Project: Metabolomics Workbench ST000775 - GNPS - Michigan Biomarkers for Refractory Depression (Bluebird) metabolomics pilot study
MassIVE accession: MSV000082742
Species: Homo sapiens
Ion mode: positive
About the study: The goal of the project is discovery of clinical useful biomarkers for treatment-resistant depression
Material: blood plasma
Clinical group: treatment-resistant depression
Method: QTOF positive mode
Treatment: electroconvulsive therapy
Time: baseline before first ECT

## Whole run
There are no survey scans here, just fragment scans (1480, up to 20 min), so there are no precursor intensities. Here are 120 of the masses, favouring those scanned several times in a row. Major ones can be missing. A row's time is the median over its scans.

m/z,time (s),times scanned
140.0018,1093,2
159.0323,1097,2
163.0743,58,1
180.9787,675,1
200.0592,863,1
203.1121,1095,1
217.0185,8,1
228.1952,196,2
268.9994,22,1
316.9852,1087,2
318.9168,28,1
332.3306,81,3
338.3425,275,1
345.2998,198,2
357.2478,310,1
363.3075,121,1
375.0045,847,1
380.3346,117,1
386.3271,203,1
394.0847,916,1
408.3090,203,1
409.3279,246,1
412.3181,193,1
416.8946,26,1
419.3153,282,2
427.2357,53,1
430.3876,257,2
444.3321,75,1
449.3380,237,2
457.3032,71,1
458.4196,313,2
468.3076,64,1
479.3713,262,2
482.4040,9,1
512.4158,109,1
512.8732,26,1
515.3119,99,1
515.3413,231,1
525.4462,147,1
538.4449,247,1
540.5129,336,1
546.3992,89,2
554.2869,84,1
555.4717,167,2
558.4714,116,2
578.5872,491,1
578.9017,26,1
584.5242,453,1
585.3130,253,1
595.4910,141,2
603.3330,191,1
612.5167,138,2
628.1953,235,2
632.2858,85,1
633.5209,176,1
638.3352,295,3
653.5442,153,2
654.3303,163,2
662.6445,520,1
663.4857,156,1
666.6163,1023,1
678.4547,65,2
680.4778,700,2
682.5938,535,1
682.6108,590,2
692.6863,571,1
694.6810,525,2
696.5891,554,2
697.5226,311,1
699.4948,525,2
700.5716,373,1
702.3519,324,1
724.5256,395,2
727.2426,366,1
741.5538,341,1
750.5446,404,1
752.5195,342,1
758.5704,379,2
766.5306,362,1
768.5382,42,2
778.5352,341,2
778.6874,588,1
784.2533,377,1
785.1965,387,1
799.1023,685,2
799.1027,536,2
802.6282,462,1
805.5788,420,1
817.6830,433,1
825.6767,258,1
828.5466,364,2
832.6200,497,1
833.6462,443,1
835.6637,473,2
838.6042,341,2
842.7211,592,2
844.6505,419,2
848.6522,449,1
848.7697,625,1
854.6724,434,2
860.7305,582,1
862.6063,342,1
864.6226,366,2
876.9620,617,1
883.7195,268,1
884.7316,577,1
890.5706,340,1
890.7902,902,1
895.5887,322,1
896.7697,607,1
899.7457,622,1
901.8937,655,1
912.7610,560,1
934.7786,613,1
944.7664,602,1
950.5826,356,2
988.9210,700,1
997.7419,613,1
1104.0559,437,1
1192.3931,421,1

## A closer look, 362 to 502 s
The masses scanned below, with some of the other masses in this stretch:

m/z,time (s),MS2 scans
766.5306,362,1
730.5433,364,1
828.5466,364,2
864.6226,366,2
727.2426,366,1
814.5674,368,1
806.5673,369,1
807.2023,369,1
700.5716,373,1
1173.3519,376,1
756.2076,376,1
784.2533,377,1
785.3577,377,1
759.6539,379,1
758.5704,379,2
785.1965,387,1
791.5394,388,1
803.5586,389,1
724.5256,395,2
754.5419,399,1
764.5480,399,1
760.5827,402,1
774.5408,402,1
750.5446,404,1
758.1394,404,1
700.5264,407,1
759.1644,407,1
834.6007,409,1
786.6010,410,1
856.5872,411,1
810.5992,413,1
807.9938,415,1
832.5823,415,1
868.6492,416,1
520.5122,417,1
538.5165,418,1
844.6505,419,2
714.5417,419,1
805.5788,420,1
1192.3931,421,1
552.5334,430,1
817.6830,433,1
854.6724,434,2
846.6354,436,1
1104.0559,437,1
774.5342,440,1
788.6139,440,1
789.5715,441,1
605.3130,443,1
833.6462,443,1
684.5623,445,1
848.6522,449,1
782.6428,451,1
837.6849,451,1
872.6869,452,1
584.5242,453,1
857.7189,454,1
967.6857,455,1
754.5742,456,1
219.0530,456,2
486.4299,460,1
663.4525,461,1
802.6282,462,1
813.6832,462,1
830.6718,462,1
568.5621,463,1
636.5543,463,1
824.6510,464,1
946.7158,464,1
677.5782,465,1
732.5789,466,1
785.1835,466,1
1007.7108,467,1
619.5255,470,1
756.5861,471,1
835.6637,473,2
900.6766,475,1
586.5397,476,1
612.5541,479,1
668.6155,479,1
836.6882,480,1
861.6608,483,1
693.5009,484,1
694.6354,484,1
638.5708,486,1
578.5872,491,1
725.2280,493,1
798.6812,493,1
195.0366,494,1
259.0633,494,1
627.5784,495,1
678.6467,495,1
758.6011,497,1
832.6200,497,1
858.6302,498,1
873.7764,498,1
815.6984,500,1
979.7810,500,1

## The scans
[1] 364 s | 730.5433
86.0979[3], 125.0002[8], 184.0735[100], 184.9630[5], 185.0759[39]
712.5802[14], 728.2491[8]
Peaks explained: 184.0735 C5H15NO4P+, 125.0002 C2H6O4P+. Ion formula probably C40H77NO8P+. Likely class: Glycerophospholipids.

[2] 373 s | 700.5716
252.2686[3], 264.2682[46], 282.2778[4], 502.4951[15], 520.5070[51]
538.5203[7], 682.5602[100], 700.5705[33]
Assigned ions: 682.5602 C40H76NO7+, 520.5070 C34H66NO2+. Level 3: HexCer 18:1;O2/16:0 | C40H77NO8 | [M+H]+.

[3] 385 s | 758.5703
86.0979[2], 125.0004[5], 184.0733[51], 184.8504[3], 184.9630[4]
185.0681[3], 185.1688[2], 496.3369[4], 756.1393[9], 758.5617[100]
Peaks explained: 496.3369 C24H51NO7P+, 184.0733 C5H15NO4P+, 125.0004 C2H6O4P+. Lipid: PC 34:2 (C42H80NO8P, [M+H]+).

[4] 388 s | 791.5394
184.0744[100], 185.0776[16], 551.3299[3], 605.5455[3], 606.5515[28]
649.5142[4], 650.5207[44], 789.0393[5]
Mass differences fit C2H8NO4P to 650.5207. Ion formula probably C45H77NO8P+. The selected precursor is its M+1 isotope peak.

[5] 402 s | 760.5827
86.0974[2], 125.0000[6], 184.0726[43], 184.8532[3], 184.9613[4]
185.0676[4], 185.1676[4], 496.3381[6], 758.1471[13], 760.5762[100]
[M+H]+ of PC 34:1, C42H82NO8P (rule-based lipid annotation). Sum composition; the individual chains are not resolved.

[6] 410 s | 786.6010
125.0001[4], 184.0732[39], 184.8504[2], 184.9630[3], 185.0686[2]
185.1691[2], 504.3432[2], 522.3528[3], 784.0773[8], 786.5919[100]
Assigned ions: 522.3528 C26H53NO7P+, 504.3432 C26H51NO6P+, 184.0732 C5H15NO4P+, 125.0001 C2H6O4P+. [M+H]+ of PC 36:2, C44H84NO8P (rule-based lipid annotation).

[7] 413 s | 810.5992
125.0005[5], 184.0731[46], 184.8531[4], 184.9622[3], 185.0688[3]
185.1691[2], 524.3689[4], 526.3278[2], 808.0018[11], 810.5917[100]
Peaks explained: 524.3689 C26H55NO7P+, 184.0731 C5H15NO4P+, 125.0005 C2H6O4P+. Level 3: PC 38:4 | C46H84NO8P | [M+H]+.

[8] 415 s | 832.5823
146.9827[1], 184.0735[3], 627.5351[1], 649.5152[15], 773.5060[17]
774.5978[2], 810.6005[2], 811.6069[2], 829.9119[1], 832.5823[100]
Elutes with scan 7, and together they fit one molecule, C46H84NO8P, as [M+H]+ there and [M+Na]+ here. That would make the ion C46H84NNaO8P+.

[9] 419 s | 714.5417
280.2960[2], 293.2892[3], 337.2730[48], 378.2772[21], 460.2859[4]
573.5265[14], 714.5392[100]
Mass differences fit C2H8NO4P to 573.5265. Ion formula probably C40H77NO7P+.

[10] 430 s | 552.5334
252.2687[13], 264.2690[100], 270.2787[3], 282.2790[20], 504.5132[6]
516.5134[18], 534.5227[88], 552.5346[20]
Fragments: 534.5227 C35H68NO2+, 516.5134 C35H66NO+, 282.2790 C18H36NO+, 264.2690 C18H34N+. [M+H]+ of Cer 18:1;O2/17:0, C35H69NO3 (rule-based lipid annotation). Double-bond positions are not determined.

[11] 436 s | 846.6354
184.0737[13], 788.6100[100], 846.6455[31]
Ion C50H89NO7P+, likely [M+H]+ of C50H88NO7P; structure open.

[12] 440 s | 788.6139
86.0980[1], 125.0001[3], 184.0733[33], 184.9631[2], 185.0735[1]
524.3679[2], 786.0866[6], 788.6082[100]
Assigned ions: 524.3679 C26H55NO7P+, 184.0733 C5H15NO4P+, 125.0001 C2H6O4P+. Lipid: PC 36:1 (C44H86NO8P, [M+H]+).

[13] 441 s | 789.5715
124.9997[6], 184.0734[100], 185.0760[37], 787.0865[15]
Assigned ions: 184.0734 C5H15NO4P+, 124.9997 C2H6O4P+. Ion formula probably C42H82N2O9P+.

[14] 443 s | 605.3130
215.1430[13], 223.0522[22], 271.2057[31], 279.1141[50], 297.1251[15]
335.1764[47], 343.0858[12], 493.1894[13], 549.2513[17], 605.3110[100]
Peaks explained: 271.2057 C19H27O+, 223.0522 C11H12O3P+, 215.1430 C15H19O+. C33H50O6P2, [M+H]+: Bis (2,4-di-tert-butylphenyl) pentaerythritol diphosphite or an isomer (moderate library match). CC(C)(C)c1ccc(OP2OCC3(CO2)COP(Oc2ccc(C(C)(C)C)cc2C(C)(C)C)OC3)c(C(C)(C)C)c1

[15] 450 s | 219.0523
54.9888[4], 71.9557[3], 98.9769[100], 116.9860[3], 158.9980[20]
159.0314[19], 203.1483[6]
Reads as metal adduct ion.

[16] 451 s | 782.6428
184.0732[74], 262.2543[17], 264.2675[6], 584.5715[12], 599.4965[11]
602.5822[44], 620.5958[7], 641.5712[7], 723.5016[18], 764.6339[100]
Mass differences fit H2O to 764.6339, C6H12O6 to 602.5822.

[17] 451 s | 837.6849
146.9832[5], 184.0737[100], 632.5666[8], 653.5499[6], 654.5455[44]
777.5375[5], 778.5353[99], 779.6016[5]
Fragments: 779.6016 C45H84N2O6P+, 184.0737 C5H15NO4P+, 146.9832 C4H4O4P+. Probably SM 44:4;O2, C49H93N2O6P, as [M+H]+.

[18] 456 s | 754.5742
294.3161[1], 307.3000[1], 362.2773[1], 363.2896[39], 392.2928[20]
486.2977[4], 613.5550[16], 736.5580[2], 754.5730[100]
Mass differences fit C2H8NO4P to 613.5550. Fragments: 613.5550 C41H73O3+, 486.2977 C25H45NO6P+, 363.2896 C23H39O3+. Tentatively the lipid PE O-38:4 (C43H80NO7P, [M+H]+).

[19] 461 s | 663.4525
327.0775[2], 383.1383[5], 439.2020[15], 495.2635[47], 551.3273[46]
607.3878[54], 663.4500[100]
Assigned product ions: 607.3878 C38H56O4P+, 495.2635 C30H40O4P+. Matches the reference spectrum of Tris(2,4-di-tert-butylphenyl)phosphate. Formula C42H63O4P, ion [M+H]+, structure CC(C)(C)c1ccc(OP(=O)(Oc2ccc(C(C)(C)C)cc2C(C)(C)C)Oc2ccc(C(C)(C)C)cc2C(C)(C)C)c(C(C)(C)C)c1. Compound class: Organic acids and derivatives / Organic phosphoric acids and derivatives.

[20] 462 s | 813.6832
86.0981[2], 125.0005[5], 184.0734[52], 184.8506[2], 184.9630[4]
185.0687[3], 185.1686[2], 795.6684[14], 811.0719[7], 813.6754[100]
Assigned ions: 185.0687 C4H14N2O4P+, 184.0734 C5H15NO4P+, 125.0005 C2H6O4P+. [M+H]+ of SM 42:2;O2, C47H93N2O6P (rule-based lipid annotation). Sum composition; the individual chains are not resolved.

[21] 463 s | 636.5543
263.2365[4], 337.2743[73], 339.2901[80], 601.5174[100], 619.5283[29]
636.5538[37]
Fragments: 619.5283 C39H71O5+, 601.5174 C39H69O4+, 339.2901 C21H39O3+, 337.2743 C21H37O3+, 263.2365 C18H31O+. [M+NH4]+ of DG 18:1_18:2, C39H70O5 (rule-based lipid annotation). Double-bond positions are not determined.

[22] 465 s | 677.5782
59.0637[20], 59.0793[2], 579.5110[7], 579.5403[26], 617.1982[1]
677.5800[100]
Ion formula probably C41H77N2O5+. This ion alone may not settle the call.

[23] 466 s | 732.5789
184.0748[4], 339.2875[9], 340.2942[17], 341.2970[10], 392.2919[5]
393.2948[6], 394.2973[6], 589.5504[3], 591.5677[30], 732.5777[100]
Ion formula probably C41H81NO7P+. The selected precursor is its M+2 isotope peak.

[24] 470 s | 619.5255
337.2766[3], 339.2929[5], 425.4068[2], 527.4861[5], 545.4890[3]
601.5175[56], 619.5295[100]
Mass differences fit H2O to 601.5175. Ion formula probably C39H71O5+.

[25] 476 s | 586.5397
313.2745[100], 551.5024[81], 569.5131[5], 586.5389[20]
Fragment formulas: 551.5024 C35H67O4+, 313.2745 C19H37O3+. Lipid: DG 16:0_16:0 (C35H68O5, [M+NH4]+).

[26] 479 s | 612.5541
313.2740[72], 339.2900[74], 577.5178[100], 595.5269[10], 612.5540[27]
Peaks explained: 595.5269 C37H71O5+, 577.5178 C37H69O4+, 339.2900 C21H39O3+, 313.2740 C19H37O3+. Fragments are those of a diacylglycerol. Mass fits DG 16:0_18:1, C37H70O5, as [M+NH4]+.

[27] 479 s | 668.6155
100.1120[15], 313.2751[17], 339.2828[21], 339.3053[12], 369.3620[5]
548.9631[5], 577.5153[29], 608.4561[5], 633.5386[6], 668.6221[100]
Assigned product ions: 339.3053 C25H39+, 313.2751 C19H37O3+. Composition C41H82NO5+; not identified further.

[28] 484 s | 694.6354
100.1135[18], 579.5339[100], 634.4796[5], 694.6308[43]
Ion formula probably C43H84NO5+.

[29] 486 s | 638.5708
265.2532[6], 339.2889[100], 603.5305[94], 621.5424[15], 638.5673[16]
Assigned product ions: 621.5424 C39H73O5+, 339.2889 C21H39O3+. [M+NH4]+ of DG 18:1_18:1, C39H72O5 (rule-based lipid annotation). Chain lengths come from the fragments; sn-positions and double-bond positions are open.

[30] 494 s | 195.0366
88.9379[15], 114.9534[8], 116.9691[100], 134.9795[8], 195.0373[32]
Reads as inorganic or metal-containing ion.

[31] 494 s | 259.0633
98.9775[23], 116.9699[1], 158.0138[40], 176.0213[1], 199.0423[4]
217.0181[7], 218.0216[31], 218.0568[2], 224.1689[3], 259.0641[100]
Probably not a sample metabolite as such: iron adduct ion, FeC13H17NO+.

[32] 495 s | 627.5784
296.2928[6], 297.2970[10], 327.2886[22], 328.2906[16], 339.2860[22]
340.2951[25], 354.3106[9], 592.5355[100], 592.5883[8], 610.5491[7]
Ion formula probably C38H76NO5+. The selected precursor is its M+1 isotope peak.

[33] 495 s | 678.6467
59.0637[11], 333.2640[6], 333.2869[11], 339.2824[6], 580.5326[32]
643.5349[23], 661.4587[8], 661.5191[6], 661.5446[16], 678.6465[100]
Reads as inorganic or metal-containing ion. A better scan would help confirm this.

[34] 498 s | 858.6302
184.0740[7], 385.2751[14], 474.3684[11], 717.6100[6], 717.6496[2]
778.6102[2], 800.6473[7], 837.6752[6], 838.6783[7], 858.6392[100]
Mass differences fit C2H8NO4P to 717.6100.

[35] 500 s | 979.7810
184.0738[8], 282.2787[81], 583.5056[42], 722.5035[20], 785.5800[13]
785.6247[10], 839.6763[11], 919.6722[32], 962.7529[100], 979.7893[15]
Assigned product ions: 962.7529 C57H105NO8P+, 785.5800 C43H82N2O8P+, 282.2787 C18H36NO+. Ion C57H108N2O8P+, likely [M+NH4]+ of C57H104NO8P; structure open. Likely class: Glycerophospholipids.
Candidates for C57H104NO8P [M+NH4]+, with the chance of each: CCC=CCC=CCC=CCC=CCC=CCCCCCCCCCCCCCCCCCCCC(=O)OCC(O)COP(=O)(O)OCCNC(=O)CCCCCCCCCCCCCCC 0.23; CCCCCC=CCC=CCC=CCC=CCC=CCCC(=O)OC(COCCCCCCCCCCCCCC)COP(=O)(O)OCCNC(=O)CCCCCCCCCCCCCCC 0.15; CCC=CCC=CCC=CCC=CCC=CCCCC(=O)OC(COCCCCCCCCCCCCCCCC)COP(=O)(O)OCCNC(=O)CCCCCCCCCCCCCCC 0.06; CCC=CCC=CCC=CCC=CCCCCC(=O)OC(COCCCCCCCCCCC=CCCCCCC)COP(=O)(O)OCCNC(=O)CCCCCCCCCCCCCCC 0.04; something else 0.52

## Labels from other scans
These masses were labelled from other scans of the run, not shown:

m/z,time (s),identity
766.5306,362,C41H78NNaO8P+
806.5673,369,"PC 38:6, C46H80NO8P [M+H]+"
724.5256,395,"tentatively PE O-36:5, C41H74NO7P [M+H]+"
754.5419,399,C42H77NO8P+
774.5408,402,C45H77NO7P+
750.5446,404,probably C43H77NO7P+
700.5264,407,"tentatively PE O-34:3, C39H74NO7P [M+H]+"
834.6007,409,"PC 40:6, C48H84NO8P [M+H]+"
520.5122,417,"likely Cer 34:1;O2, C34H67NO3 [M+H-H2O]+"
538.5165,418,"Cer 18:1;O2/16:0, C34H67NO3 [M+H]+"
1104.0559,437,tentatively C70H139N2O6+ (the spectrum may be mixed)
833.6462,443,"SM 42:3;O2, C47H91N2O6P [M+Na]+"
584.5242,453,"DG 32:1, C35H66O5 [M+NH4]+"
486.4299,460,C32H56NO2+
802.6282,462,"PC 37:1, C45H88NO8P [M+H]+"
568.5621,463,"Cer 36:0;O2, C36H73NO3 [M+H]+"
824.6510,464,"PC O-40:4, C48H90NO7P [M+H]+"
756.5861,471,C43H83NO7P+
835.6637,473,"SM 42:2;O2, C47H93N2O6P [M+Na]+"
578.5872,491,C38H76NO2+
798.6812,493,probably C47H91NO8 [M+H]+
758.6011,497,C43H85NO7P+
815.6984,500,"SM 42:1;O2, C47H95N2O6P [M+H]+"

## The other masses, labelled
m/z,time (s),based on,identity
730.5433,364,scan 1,tentatively C40H77NO8P+
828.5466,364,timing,probably [M+Na]+ of the molecule that gives 806.5673 (PC 38:6)
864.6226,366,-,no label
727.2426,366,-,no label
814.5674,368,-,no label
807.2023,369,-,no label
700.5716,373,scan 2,"HexCer 18:1;O2/16:0, C40H77NO8 [M+H]+"
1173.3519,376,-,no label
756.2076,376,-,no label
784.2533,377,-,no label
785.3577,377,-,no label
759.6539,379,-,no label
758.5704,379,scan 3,"PC 34:2, C42H80NO8P [M+H]+"
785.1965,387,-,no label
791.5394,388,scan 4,perhaps an isotope peak of C45H77NO8P+
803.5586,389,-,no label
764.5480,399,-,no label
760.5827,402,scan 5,"PC 34:1, C42H82NO8P [M+H]+"
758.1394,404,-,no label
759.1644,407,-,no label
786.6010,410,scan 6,"PC 36:2, C44H84NO8P [M+H]+"
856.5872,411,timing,probably [M+Na]+ of the molecule that gives 834.6007 (PC 40:6)
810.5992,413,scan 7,"PC 38:4, C46H84NO8P [M+H]+"
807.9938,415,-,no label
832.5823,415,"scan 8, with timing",probably [M+Na]+ of the molecule that gives 810.5992 (PC 38:4)
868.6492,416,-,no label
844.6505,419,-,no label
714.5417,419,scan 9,tentatively C40H77NO7P+
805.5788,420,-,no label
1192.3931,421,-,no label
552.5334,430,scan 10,"Cer 18:1;O2/17:0, C35H69NO3 [M+H]+"
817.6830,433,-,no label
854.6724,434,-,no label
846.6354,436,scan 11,probably C50H88NO7P [M+H]+
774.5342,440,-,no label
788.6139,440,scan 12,"PC 36:1, C44H86NO8P [M+H]+"
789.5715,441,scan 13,tentatively C42H82N2O9P+
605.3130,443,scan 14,"tentatively Bis (2,4-di-tert-butylphenyl) pentaerythritol diphosphite or an isomer, C33H50O6P2 [M+H]+, usually a lab contaminant"
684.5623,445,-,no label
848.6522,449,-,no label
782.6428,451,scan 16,no label
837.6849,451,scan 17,"likely SM 44:4;O2, C49H93N2O6P [M+H]+"
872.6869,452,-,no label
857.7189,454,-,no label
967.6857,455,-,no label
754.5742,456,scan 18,"tentatively PE O-38:4, C43H80NO7P [M+H]+"
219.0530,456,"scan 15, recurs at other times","probably a metal adduct ion (perhaps background, or a peak's tail)"
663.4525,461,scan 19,"putatively Tris(2,4-di-tert-butylphenyl)phosphate, C42H63O4P [M+H]+, usually a lab contaminant"
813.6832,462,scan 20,"SM 42:2;O2, C47H93N2O6P [M+H]+"
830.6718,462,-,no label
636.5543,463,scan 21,"DG 18:1_18:2, C39H70O5 [M+NH4]+"
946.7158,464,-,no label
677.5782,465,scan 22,tentatively C41H77N2O5+
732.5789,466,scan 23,perhaps an isotope peak of C41H81NO7P+
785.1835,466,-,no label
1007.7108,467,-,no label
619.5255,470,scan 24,tentatively C39H71O5+
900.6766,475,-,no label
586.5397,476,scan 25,"DG 16:0_16:0, C35H68O5 [M+NH4]+"
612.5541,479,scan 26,"DG 16:0_18:1, C37H70O5 [M+NH4]+"
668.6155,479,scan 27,probably C41H82NO5+
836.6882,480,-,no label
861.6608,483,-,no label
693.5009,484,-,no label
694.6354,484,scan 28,tentatively C43H84NO5+
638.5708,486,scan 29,"DG 18:1_18:1, C39H72O5 [M+NH4]+"
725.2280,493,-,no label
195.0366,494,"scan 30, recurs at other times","probably an inorganic or metal-containing ion (perhaps background, or a peak's tail)"
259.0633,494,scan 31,probably an iron adduct ion
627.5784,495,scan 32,perhaps an isotope peak of C38H76NO5+
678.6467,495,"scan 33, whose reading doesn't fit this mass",no label
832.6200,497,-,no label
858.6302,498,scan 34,no label
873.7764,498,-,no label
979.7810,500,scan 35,probably C57H104NO8P [M+NH4]+

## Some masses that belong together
- At 369 s, 2 masses probably come from one molecule, PC 38:6 (C46H80NO8P): 806.5673 [M+H]+ and 828.5466 [M+Na]+.
- At 409 s, 2 masses probably come from one molecule, PC 40:6 (C48H84NO8P): 834.6007 [M+H]+ and 856.5872 [M+Na]+.
- At 413 s, 2 masses probably come from one molecule, PC 38:4 (C46H84NO8P): 810.5992 [M+H]+ and 832.5823 [M+Na]+.